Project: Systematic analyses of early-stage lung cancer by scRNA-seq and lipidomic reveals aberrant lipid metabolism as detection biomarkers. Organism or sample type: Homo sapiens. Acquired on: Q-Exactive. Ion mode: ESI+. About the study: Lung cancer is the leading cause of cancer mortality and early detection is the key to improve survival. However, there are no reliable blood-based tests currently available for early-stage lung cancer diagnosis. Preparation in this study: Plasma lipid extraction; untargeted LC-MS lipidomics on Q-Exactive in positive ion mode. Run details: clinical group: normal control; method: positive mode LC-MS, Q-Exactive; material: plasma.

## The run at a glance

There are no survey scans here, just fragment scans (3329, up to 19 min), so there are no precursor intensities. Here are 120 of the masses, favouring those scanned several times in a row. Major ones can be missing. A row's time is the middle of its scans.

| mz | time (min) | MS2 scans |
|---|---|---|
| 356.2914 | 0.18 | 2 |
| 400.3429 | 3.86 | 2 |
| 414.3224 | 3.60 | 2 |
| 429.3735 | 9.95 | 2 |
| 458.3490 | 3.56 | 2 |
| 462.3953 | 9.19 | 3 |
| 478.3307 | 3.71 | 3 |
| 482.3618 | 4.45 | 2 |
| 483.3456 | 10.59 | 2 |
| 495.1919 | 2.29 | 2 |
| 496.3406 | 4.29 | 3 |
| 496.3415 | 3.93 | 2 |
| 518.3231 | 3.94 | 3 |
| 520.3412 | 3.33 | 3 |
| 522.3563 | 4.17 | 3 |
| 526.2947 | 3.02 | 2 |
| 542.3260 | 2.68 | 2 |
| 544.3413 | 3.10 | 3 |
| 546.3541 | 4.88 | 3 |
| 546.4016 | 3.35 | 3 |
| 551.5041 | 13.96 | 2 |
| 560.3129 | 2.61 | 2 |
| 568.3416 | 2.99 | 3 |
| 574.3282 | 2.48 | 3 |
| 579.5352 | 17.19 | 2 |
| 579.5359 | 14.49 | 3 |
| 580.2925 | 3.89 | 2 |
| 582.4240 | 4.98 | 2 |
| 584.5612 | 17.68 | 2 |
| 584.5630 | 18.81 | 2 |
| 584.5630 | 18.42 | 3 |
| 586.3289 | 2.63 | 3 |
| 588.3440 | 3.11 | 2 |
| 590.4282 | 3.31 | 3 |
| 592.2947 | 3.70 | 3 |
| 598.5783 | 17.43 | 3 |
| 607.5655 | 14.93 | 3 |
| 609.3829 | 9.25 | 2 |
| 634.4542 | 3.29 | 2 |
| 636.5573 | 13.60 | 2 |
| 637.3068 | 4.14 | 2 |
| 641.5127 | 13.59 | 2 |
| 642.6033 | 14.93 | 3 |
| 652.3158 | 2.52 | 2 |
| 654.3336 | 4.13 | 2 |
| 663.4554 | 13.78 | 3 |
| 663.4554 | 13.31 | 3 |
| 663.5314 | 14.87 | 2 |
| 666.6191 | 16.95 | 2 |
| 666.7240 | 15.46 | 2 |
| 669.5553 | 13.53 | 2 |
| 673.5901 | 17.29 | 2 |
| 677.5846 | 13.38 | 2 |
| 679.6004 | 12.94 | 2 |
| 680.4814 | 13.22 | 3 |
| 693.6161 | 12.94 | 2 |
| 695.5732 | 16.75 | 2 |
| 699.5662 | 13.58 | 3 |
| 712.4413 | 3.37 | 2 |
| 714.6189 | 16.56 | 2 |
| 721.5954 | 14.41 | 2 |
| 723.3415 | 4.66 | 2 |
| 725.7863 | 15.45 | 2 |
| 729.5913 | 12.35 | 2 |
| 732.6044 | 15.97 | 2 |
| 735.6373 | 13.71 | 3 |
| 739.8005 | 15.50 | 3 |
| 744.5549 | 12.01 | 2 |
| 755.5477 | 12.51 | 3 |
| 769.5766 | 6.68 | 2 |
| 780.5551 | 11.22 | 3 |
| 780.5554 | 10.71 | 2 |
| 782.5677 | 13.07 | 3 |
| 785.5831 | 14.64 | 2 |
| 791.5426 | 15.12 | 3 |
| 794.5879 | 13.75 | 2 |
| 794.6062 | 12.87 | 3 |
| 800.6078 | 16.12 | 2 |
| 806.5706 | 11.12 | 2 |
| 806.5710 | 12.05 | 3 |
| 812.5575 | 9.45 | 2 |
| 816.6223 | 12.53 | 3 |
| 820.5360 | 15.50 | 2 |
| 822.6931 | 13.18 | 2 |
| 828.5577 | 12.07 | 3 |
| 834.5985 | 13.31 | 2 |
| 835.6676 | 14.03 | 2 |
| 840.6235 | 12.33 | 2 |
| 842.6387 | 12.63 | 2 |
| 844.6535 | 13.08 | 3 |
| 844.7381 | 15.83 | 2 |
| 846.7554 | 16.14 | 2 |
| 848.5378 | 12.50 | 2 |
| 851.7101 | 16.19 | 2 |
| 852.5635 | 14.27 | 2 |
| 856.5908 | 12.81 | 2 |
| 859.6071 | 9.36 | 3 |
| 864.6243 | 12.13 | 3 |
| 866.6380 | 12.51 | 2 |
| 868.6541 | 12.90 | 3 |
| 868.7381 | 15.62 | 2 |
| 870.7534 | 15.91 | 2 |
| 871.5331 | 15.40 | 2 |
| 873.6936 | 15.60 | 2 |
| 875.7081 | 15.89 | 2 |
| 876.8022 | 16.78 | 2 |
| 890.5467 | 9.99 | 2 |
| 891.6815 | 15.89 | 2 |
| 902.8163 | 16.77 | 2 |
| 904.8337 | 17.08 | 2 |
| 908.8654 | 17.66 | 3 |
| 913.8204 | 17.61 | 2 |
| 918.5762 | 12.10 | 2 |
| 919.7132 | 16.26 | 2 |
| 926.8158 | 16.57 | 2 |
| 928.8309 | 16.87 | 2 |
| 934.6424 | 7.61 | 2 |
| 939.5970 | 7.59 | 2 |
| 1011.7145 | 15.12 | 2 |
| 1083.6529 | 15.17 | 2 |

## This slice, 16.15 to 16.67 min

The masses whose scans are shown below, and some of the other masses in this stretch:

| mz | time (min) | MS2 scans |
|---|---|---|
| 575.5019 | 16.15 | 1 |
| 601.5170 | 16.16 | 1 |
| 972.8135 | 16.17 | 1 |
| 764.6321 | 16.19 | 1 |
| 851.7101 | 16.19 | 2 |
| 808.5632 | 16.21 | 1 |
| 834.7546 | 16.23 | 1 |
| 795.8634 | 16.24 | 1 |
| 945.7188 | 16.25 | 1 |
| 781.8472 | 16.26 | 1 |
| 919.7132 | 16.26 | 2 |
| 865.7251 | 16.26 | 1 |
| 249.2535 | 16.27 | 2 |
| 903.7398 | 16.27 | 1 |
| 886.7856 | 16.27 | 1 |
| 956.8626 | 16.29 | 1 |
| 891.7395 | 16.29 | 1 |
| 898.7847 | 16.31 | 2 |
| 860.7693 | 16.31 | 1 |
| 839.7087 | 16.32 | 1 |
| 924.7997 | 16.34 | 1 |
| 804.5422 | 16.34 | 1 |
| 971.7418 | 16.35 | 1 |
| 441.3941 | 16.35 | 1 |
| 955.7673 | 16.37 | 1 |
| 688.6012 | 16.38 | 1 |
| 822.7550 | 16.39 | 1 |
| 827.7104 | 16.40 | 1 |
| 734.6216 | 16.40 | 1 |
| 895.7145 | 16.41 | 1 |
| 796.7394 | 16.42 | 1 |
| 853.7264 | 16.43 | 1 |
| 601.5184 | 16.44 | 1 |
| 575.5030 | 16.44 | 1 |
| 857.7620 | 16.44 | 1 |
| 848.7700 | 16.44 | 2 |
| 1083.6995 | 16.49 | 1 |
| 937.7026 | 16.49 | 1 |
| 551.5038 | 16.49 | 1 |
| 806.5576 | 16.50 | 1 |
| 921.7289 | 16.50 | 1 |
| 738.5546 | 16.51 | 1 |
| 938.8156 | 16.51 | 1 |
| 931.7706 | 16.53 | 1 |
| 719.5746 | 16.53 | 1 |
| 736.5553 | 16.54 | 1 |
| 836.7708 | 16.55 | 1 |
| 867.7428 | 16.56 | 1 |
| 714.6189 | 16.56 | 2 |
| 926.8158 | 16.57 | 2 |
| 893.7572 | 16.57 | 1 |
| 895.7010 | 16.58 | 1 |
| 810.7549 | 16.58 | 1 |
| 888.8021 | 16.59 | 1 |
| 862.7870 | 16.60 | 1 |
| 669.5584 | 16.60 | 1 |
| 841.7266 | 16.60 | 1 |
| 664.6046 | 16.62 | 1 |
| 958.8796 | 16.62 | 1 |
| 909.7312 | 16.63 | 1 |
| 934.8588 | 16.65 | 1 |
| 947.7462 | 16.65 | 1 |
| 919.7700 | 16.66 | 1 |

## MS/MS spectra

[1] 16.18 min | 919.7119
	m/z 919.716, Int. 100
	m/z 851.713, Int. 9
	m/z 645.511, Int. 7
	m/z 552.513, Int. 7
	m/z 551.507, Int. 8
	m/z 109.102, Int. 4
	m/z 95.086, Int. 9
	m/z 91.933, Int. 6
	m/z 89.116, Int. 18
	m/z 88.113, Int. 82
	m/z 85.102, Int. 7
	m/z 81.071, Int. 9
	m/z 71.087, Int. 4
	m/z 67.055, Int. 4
The ion is C57H100KO6+. Another ion of the same compound would help confirm this.

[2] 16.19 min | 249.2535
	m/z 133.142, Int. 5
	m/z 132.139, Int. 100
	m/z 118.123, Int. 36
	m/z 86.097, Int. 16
Fragments with one fitting formula: 132.139 C7H18NO+, 118.123 C6H16NO+.

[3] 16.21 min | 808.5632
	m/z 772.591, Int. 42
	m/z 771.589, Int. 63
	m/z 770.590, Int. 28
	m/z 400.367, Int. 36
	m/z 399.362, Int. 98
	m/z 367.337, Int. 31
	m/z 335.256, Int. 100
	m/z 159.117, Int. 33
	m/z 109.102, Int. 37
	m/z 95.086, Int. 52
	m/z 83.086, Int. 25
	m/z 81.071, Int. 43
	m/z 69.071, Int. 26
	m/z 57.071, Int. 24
Losses from the precursor: HCl to 772.591. Fragments with one fitting formula: 109.102 C8H13+, 95.086 C7H11+, 83.086 C6H11+, 81.071 C6H9+, 69.071 C5H9+, 57.071 C4H9+.

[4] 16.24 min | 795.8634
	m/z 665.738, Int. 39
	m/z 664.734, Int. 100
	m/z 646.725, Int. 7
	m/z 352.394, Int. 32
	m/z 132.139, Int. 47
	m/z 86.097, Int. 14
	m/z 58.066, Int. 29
Fragments with one fitting formula: 132.139 C7H18NO+, 86.097 C5H12N+, 58.066 C3H8N+.

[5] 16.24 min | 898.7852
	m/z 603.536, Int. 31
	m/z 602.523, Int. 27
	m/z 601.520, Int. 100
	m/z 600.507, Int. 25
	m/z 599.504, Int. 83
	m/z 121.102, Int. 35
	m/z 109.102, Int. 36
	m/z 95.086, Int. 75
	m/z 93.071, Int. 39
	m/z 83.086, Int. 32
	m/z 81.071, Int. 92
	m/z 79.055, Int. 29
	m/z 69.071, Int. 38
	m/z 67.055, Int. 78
Lipid: TG 54:5 (C57H100O6, [M+NH4]+).
Peaks: 603.536 C39H71O4+ | 601.520 C39H69O4+ | 599.504 C39H67O4+ | 121.102 C9H13+ | 109.102 C8H13+ | 95.086 C7H11+ | 93.071 C7H9+ | 83.086 C6H11+ | 81.071 C6H9+ | 79.055 C6H7+ | 69.071 C5H9+ | 67.055 C5H7+

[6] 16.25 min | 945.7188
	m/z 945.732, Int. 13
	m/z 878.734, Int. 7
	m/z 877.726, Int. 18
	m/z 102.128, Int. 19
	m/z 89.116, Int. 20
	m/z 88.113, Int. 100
Fragments with one fitting formula: 102.128 C6H16N+, 88.113 C5H14N+.

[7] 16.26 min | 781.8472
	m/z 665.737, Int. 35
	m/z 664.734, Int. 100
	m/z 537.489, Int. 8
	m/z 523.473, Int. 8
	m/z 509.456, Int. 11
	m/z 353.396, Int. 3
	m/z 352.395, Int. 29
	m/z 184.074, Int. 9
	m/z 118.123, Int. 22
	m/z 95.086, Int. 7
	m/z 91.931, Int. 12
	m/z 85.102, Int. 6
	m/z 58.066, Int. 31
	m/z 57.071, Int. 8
Fragments with one fitting formula: 118.123 C6H16NO+, 95.086 C7H11+, 85.102 C6H13+, 58.066 C3H8N+, 57.071 C4H9+.

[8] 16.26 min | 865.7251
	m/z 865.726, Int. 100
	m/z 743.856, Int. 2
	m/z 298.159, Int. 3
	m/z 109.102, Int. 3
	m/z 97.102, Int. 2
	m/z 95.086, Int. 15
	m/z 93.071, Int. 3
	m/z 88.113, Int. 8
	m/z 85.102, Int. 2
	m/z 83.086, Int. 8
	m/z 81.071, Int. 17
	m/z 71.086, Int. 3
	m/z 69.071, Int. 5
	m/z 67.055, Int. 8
C54H98NaO6+; most likely C54H98O6 as [M+Na]+. No structure assigned. Likely class: Glycerolipids.
Peaks: 865.726 C54H98NaO6+ precursor | 298.159 C19H22O3+• | 109.102 C8H13+ | 97.102 C7H13+ | 95.086 C7H11+ | 93.071 C7H9+ | 85.102 C6H13+ | 83.086 C6H11+ | 81.071 C6H9+ | 71.086 C5H11+ | 69.071 C5H9+ | 67.055 C5H7+

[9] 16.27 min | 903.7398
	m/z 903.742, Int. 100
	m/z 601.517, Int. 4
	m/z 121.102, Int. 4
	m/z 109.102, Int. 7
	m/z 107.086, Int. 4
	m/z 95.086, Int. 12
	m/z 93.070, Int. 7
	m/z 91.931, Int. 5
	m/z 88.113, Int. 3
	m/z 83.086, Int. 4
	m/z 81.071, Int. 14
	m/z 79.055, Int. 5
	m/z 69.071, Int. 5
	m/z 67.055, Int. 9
Appears at about the same time as scan 5, and the two masses fit one molecule, C57H100O6, as [M+NH4]+ there and [M+Na]+ here. That would make the ion C57H100NaO6+.
Peaks: 903.742 C57H100NaO6+ precursor | 601.517 C37H70NaO4+ | 121.102 C9H13+ | 109.102 C8H13+ | 107.086 C8H11+ | 95.086 C7H11+ | 93.070 C7H9+ | 83.086 C6H11+ | 81.071 C6H9+ | 79.055 C6H7+ | 69.071 C5H9+ | 67.055 C5H7+

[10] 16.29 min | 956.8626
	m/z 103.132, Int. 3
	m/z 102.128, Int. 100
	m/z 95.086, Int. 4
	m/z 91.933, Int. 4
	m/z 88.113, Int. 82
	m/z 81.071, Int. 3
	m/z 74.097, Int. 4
Ion formula probably C61H114NO6+. A better scan would help confirm this.

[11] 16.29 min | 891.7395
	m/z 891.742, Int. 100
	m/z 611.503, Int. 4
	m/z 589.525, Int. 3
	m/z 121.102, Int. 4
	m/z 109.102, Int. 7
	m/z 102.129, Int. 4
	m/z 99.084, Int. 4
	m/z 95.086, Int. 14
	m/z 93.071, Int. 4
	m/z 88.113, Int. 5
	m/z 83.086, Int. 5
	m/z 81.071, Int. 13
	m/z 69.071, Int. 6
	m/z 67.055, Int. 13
Ion formula probably C56H100NaO6+.
Peaks: 891.742 C56H100NaO6+ precursor | 589.525 C38H69O4+ | 121.102 C9H13+ | 109.102 C8H13+ | 95.086 C7H11+ | 93.071 C7H9+ | 83.086 C6H11+ | 81.071 C6H9+ | 69.071 C5H9+ | 67.055 C5H7+

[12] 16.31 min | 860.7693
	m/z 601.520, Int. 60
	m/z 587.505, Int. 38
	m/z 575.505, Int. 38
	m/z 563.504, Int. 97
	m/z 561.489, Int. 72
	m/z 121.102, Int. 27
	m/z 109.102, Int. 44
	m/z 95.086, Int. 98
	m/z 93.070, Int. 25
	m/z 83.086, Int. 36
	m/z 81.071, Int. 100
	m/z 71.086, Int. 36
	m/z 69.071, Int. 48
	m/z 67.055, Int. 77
Appears at about the same time as scan 8, and the two masses fit one molecule, C54H98O6, as [M+Na]+ there and [M+NH4]+ here. [M+NH4]+ of TG 51:3, C54H98O6 (rule-based lipid annotation).
Peaks: 601.520 C39H69O4+ | 587.505 C38H67O4+ | 575.505 C37H67O4+ | 563.504 C36H67O4+ | 561.489 C36H65O4+ | 121.102 C9H13+ | 109.102 C8H13+ | 95.086 C7H11+ | 93.070 C7H9+ | 83.086 C6H11+ | 81.071 C6H9+ | 71.086 C5H11+ | 69.071 C5H9+ | 67.055 C5H7+

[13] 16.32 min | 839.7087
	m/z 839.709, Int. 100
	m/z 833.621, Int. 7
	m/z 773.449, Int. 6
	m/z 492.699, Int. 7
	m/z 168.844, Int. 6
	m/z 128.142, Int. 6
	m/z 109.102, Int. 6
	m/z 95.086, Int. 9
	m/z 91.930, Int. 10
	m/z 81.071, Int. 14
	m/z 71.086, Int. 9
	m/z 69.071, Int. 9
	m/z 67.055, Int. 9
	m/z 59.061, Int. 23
The ion is C52H96NaO6+. A better scan would help confirm this.

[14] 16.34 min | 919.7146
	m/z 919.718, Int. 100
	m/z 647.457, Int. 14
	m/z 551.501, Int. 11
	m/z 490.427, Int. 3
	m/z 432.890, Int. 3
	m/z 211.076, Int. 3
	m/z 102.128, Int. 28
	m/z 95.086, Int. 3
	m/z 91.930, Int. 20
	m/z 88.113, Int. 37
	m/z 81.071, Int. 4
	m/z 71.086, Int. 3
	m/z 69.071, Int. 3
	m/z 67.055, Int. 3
Comes out with scan 5, and the two masses fit one molecule, C57H100O6, as [M+NH4]+ there and [M+K]+ here. So this ion is probably C57H100KO6+.

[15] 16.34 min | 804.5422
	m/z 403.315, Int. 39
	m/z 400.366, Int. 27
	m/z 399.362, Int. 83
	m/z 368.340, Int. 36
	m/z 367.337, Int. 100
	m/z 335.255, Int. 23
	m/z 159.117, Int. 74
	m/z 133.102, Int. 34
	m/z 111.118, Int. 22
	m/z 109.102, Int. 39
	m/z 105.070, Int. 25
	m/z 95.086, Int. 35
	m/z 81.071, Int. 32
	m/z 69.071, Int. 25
Fragments with one fitting formula: 133.102 C10H13+, 111.118 C8H15+, 109.102 C8H13+, 105.070 C8H9+, 95.086 C7H11+, 81.071 C6H9+, 69.071 C5H9+.

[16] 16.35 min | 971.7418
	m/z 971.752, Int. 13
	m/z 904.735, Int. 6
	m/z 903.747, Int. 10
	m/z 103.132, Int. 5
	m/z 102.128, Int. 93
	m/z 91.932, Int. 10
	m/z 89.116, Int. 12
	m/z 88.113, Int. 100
Ion formula probably C61H104KO6+. Another ion of the same compound would help confirm this. Much of the strong signal is not assigned to this ion.

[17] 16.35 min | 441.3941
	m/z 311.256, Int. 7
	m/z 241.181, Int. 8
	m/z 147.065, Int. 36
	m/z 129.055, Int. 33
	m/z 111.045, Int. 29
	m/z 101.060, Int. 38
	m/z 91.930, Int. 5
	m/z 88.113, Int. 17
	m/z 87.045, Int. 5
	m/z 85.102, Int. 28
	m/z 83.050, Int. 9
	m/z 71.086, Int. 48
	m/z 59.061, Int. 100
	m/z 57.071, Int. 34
C27H53O4+; most likely C27H52O4 as [M+H]+. No structure assigned. Likely class: Fatty Acyls.
Chance of each structure for C27H52O4 [M+H]+: CCCCCCCCCCCCCOC(=O)CCCCC(=O)OCCCCCCCC (in silico) (0.14) | not listed (0.86)
Peaks: 241.181 C14H25O3+ | 147.065 C6H11O4+ | 129.055 C6H9O3+ | 111.045 C6H7O2+ | 101.060 C5H9O2+ | 87.045 C4H7O2+ | 85.102 C6H13+ | 83.050 C5H7O+ | 71.086 C5H11+ | 57.071 C4H9+

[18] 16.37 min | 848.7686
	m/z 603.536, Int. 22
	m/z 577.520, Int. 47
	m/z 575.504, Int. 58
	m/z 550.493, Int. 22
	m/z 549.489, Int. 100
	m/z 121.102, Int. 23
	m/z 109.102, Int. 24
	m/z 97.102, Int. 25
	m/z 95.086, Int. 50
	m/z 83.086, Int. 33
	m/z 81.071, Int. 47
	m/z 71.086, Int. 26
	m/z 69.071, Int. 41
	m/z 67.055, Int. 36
[M+NH4]+ of TG 50:2, C53H98O6 (rule-based lipid annotation). Only the total of carbons and double bonds is known.
Peaks: 603.536 C39H71O4+ | 577.520 C37H69O4+ | 575.504 C37H67O4+ | 549.489 C35H65O4+ | 121.102 C9H13+ | 109.102 C8H13+ | 97.102 C7H13+ | 95.086 C7H11+ | 83.086 C6H11+ | 81.071 C6H9+ | 71.086 C5H11+ | 69.071 C5H9+ | 67.055 C5H7+

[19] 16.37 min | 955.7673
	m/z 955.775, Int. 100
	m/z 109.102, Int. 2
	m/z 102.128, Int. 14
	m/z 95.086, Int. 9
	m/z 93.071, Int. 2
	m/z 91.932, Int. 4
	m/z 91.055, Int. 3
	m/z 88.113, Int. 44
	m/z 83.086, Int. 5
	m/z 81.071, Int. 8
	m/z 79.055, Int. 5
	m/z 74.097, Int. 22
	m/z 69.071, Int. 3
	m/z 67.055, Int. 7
Ion formula probably C61H104NaO6+.

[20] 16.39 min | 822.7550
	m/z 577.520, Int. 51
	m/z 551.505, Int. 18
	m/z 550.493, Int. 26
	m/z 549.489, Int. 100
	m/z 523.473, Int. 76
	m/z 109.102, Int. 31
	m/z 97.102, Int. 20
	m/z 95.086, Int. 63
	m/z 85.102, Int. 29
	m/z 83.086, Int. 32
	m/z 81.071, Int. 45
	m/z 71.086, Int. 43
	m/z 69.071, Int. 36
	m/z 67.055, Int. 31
triacylglycerol; TG 48:1; C51H96O6; [M+NH4]+.
Peaks: 577.520 C37H69O4+ | 551.505 C35H67O4+ | 549.489 C35H65O4+ | 523.473 C33H63O4+ | 109.102 C8H13+ | 97.102 C7H13+ | 95.086 C7H11+ | 85.102 C6H13+ | 83.086 C6H11+ | 81.071 C6H9+ | 71.086 C5H11+ | 69.071 C5H9+ | 67.055 C5H7+

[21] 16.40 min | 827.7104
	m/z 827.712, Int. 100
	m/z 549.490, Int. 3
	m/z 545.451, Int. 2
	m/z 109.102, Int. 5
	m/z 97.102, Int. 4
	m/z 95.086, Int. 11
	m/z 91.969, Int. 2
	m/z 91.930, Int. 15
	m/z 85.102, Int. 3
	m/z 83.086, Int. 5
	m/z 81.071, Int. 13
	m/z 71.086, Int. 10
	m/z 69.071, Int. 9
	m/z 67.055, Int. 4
Elutes with scan 20, and together they fit one molecule, C51H96O6, as [M+NH4]+ there and [M+Na]+ here. The ion is then C51H96NaO6+.
Peaks: 827.712 C51H96NaO6+ precursor | 109.102 C8H13+ | 97.102 C7H13+ | 95.086 C7H11+ | 85.102 C6H13+ | 83.086 C6H11+ | 81.071 C6H9+ | 71.086 C5H11+ | 69.071 C5H9+ | 67.055 C5H7+

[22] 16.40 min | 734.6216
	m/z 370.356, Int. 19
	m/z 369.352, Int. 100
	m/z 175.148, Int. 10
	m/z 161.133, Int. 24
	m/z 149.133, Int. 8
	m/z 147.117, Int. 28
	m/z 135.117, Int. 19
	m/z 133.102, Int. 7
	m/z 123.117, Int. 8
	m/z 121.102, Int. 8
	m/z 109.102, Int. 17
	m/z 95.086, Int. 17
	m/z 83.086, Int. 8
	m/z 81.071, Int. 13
Fragments with one fitting formula: 147.117 C11H15+, 135.117 C10H15+, 133.102 C10H13+, 123.117 C9H15+, 121.102 C9H13+, 109.102 C8H13+, 95.086 C7H11+, 83.086 C6H11+, 81.071 C6H9+.

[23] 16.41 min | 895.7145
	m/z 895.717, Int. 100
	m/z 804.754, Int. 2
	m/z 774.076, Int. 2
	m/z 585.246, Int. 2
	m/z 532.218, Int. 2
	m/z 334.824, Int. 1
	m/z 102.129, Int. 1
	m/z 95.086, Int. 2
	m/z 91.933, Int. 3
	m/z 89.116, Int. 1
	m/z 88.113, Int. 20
Fragments with one fitting formula: 102.129 C6H16N+, 95.086 C7H11+, 88.113 C5H14N+.

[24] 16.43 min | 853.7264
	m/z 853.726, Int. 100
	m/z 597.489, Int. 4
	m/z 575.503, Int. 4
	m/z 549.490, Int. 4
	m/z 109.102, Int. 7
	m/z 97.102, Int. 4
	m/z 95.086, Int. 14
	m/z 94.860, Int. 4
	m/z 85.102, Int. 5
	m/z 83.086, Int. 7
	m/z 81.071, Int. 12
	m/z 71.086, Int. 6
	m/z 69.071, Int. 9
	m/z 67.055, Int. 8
Appears at about the same time as scan 18, and the two masses fit one molecule, C53H98O6, as [M+NH4]+ there and [M+Na]+ here. That would make the ion C53H98NaO6+.
Peaks: 853.726 C53H98NaO6+ precursor | 597.489 C37H66NaO4+ | 109.102 C8H13+ | 97.102 C7H13+ | 95.086 C7H11+ | 85.102 C6H13+ | 83.086 C6H11+ | 81.071 C6H9+ | 71.086 C5H11+ | 69.071 C5H9+ | 67.055 C5H7+

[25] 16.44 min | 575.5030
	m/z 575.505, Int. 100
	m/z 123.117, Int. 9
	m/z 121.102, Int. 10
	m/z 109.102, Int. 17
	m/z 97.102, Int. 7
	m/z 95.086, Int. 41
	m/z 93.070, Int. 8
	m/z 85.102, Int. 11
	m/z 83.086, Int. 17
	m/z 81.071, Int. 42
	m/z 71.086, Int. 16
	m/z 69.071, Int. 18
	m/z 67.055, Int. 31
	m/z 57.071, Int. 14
Ion formula probably C37H67O4+. The call may need more than this one scan.
Peaks: 575.505 C37H67O4+ precursor | 123.117 C9H15+ | 121.102 C9H13+ | 109.102 C8H13+ | 97.102 C7H13+ | 95.086 C7H11+ | 93.070 C7H9+ | 85.102 C6H13+ | 83.086 C6H11+ | 81.071 C6H9+ | 71.086 C5H11+ | 69.071 C5H9+ | 67.055 C5H7+ | 57.071 C4H9+

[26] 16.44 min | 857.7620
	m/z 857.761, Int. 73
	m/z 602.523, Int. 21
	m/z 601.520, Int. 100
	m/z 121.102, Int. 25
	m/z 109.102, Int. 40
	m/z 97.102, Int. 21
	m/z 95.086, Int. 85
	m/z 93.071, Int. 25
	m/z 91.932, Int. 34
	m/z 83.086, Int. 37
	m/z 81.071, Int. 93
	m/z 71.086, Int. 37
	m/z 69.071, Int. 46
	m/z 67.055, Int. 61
C55H101O6+; most likely C55H100O6 as [M+H]+. No structure assigned.
Peaks: 857.761 C55H101O6+ precursor | 601.520 C39H69O4+ | 121.102 C9H13+ | 109.102 C8H13+ | 97.102 C7H13+ | 95.086 C7H11+ | 93.071 C7H9+ | 83.086 C6H11+ | 81.071 C6H9+ | 71.086 C5H11+ | 69.071 C5H9+ | 67.055 C5H7+

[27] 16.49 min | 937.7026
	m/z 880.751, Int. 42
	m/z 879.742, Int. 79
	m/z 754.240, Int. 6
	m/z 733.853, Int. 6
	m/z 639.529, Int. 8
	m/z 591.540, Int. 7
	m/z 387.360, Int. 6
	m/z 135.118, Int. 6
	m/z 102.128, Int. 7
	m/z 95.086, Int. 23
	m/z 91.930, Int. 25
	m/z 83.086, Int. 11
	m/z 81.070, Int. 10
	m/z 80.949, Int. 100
Fragments with one fitting formula: 135.118 C10H15+, 102.128 C6H16N+, 95.086 C7H11+, 83.086 C6H11+, 81.070 C6H9+.

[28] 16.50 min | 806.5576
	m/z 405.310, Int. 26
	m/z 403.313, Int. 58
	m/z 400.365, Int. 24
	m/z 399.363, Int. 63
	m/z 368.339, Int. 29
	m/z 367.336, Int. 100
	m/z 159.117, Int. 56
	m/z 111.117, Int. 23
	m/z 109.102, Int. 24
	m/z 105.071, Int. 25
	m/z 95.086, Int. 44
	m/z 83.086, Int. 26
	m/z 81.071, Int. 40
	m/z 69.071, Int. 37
Fragments with one fitting formula: 111.117 C8H15+, 109.102 C8H13+, 105.071 C8H9+, 95.086 C7H11+, 83.086 C6H11+, 81.071 C6H9+, 69.071 C5H9+.

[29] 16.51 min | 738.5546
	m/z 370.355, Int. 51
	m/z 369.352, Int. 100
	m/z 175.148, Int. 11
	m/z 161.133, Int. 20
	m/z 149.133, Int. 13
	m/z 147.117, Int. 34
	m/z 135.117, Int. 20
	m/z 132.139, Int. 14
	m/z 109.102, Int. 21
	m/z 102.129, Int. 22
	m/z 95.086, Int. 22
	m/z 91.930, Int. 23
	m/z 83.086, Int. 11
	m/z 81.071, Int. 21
Fragments with one fitting formula: 149.133 C11H17+, 135.117 C10H15+, 132.139 C7H18NO+, 109.102 C8H13+, 102.129 C6H16N+, 95.086 C7H11+, 83.086 C6H11+, 81.071 C6H9+.

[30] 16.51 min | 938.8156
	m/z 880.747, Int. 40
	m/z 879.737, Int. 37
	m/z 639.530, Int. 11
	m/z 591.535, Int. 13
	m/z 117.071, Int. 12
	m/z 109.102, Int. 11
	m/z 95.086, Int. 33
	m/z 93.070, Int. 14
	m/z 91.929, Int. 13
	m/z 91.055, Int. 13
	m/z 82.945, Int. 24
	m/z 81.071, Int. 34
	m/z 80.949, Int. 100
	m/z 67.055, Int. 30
Ion formula probably C60H108NO6+.
Peaks: 880.747 C56H98NO6+ (C4H10 lost) | 639.530 C41H69NO4+• | 591.535 C38H71O4+ | 117.071 C9H9+ | 109.102 C8H13+ | 95.086 C7H11+ | 93.070 C7H9+ | 91.055 C7H7+ | 81.071 C6H9+ | 67.055 C5H7+

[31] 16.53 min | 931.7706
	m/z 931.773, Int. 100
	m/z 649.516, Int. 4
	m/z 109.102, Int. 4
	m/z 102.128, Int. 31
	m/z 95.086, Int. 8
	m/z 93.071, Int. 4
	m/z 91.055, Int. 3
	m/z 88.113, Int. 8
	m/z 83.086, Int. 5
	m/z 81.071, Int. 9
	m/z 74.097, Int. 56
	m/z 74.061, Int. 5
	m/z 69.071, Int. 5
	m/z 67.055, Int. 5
Ion formula probably C59H104NaO6+.

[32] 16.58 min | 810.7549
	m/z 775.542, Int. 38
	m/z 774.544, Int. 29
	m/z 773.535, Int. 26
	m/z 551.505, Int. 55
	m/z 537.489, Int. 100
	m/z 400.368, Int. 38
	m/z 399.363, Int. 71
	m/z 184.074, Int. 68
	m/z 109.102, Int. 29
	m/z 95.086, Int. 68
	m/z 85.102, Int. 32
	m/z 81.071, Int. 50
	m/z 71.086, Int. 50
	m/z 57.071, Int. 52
Level 3: TG 47:0 | C50H96O6 | [M+NH4]+.
Peaks: 551.505 C35H67O4+ | 537.489 C34H65O4+ | 399.363 C28H47O+ | 109.102 C8H13+ | 95.086 C7H11+ | 85.102 C6H13+ | 81.071 C6H9+ | 71.086 C5H11+ | 57.071 C4H9+

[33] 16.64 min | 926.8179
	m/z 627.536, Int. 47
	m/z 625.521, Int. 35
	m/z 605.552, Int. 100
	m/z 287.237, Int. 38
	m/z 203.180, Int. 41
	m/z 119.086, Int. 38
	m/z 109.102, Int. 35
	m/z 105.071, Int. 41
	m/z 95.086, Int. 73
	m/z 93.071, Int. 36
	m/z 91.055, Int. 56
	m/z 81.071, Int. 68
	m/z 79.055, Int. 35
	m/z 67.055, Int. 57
Lipid: TG 56:5 (C59H104O6, [M+NH4]+).
Peaks: 627.536 C41H71O4+ | 625.521 C41H69O4+ | 605.552 C39H73O4+ | 287.237 C20H31O+ | 203.180 C15H23+ | 119.086 C9H11+ | 109.102 C8H13+ | 105.071 C8H9+ | 95.086 C7H11+ | 93.071 C7H9+ | 91.055 C7H7+ | 81.071 C6H9+ | 79.055 C6H7+ | 67.055 C5H7+

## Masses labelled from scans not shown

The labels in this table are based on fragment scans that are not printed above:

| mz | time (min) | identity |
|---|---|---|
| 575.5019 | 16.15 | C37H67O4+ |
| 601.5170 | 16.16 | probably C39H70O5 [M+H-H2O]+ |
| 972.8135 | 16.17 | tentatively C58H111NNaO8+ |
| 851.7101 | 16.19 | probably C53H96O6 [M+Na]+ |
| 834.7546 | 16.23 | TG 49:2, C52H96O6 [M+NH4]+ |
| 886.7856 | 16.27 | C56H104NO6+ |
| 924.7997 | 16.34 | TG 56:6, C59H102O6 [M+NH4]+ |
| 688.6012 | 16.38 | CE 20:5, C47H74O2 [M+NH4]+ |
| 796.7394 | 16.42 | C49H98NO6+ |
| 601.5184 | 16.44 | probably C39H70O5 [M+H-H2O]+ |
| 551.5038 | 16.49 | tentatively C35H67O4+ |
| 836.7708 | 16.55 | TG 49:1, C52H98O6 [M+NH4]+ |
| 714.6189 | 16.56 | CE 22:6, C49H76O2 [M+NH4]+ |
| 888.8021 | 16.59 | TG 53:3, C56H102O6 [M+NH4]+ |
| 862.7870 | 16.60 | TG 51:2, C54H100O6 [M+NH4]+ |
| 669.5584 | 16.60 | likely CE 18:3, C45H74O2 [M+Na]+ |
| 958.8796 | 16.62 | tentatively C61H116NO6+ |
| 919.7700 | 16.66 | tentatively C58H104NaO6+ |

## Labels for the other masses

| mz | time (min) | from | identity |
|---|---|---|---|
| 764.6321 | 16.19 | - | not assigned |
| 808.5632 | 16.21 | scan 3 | not assigned |
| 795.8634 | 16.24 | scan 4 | not assigned |
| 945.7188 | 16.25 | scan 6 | not assigned |
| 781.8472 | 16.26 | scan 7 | not assigned |
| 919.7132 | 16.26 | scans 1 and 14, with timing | probably [M+K]+ of the molecule that gives 898.7847 (TG 54:5) |
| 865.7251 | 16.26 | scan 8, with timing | probably [M+Na]+ of the molecule that gives 860.7693 (TG 51:3) |
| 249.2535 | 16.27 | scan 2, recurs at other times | not assigned (perhaps background, or a peak's tail) |
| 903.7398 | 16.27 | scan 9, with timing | probably [M+Na]+ of the molecule that gives 898.7847 (TG 54:5) |
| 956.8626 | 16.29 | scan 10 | tentatively C61H114NO6+ |
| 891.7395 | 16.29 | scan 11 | tentatively C56H100NaO6+ |
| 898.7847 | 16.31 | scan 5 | TG 54:5, C57H100O6 [M+NH4]+ |
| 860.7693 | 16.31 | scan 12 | TG 51:3, C54H98O6 [M+NH4]+ |
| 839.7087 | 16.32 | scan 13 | probably C52H96NaO6+ |
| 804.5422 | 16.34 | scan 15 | not assigned |
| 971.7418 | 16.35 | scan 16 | tentatively C61H104KO6+ (the spectrum may be mixed) |
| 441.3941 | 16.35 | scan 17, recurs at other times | probably C27H52O4 [M+H]+ (perhaps background, or a peak's tail) |
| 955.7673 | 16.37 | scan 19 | tentatively C61H104NaO6+ |
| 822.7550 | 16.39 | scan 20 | TG 48:1, C51H96O6 [M+NH4]+ |
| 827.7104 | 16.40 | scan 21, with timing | probably [M+Na]+ of the molecule that gives 822.7550 (TG 48:1) |
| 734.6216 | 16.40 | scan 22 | not assigned |
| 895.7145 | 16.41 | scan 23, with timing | probably [M+K]+ of the molecule that gives 857.7620 (C55H100O6) |
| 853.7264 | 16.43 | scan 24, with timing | probably [M+Na]+ of the molecule that gives 848.7700 (TG 50:2) |
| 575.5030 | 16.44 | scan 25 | tentatively C37H67O4+ |
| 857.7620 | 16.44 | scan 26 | probably C55H100O6 [M+H]+ |
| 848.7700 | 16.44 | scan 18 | TG 50:2, C53H98O6 [M+NH4]+ |
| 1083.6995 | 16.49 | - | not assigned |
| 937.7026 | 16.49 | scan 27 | not assigned |
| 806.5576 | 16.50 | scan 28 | not assigned |
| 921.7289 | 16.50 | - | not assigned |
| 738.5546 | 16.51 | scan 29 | not assigned |
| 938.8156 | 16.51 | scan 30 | tentatively C60H108NO6+ |
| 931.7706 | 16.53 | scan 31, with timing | probably [M+Na]+ of the molecule that gives 926.8158 (TG 56:5) |
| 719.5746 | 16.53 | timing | probably [M+Na]+ of the molecule that gives 714.6189 (CE 22:6) |
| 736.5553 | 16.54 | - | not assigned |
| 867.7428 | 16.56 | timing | probably [M+Na]+ of the molecule that gives 862.7870 (TG 51:2) |
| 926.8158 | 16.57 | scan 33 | TG 56:5, C59H104O6 [M+NH4]+ |
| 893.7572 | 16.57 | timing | probably [M+Na]+ of the molecule that gives 888.8021 (TG 53:3) |
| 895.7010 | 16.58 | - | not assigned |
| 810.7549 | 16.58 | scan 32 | TG 47:0, C50H96O6 [M+NH4]+ |
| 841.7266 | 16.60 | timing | probably [M+Na]+ of the molecule that gives 836.7708 (TG 49:1) |
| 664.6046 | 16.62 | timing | probably [M+NH4]+ of the molecule that gives 669.5584 (likely CE 18:3) |
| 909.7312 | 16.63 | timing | probably [M+K]+ of the molecule that gives 888.8021 (TG 53:3) |
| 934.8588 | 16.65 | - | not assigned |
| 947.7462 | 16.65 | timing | probably [M+K]+ of the molecule that gives 926.8158 (TG 56:5) |

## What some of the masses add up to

- At 16.31 min, 3 masses probably come from one molecule, TG 54:5 (C57H100O6): 898.7847 [M+NH4]+, 903.7398 [M+Na]+ and 919.7132 [M+K]+.
- At 16.31 min, 2 masses probably come from one molecule, TG 51:3 (C54H98O6): 860.7693 [M+NH4]+ and 865.7251 [M+Na]+.
- At 16.39 min, 2 masses probably come from one molecule, TG 48:1 (C51H96O6): 822.7550 [M+NH4]+ and 827.7104 [M+Na]+.
- At 16.44 min, 2 masses probably come from one molecule, C55H100O6: 857.7620 [M+H]+ and 895.7145 [M+K]+.
- At 16.44 min, 2 masses probably come from one molecule, TG 50:2 (C53H98O6): 848.7700 [M+NH4]+ and 853.7264 [M+Na]+.
- At 16.55 min, 2 masses probably come from one molecule, TG 49:1 (C52H98O6): 836.7708 [M+NH4]+ and 841.7266 [M+Na]+.
- At 16.56 min, 2 masses probably come from one molecule, CE 22:6 (C49H76O2): 714.6189 [M+NH4]+ and 719.5746 [M+Na]+.
- At 16.57 min, 3 masses probably come from one molecule, TG 56:5 (C59H104O6): 926.8158 [M+NH4]+, 931.7706 [M+Na]+ and 947.7462 [M+K]+.
- At 16.59 min, 3 masses probably come from one molecule, TG 53:3 (C56H102O6): 888.8021 [M+NH4]+, 893.7572 [M+Na]+ and 909.7312 [M+K]+.
- At 16.60 min, 2 masses probably come from one molecule, TG 51:2 (C54H100O6): 862.7870 [M+NH4]+ and 867.7428 [M+Na]+.
- At 16.60 min, 2 masses probably come from one molecule, likely CE 18:3 (C45H74O2): 669.5584 [M+Na]+ and 664.6046 [M+NH4]+.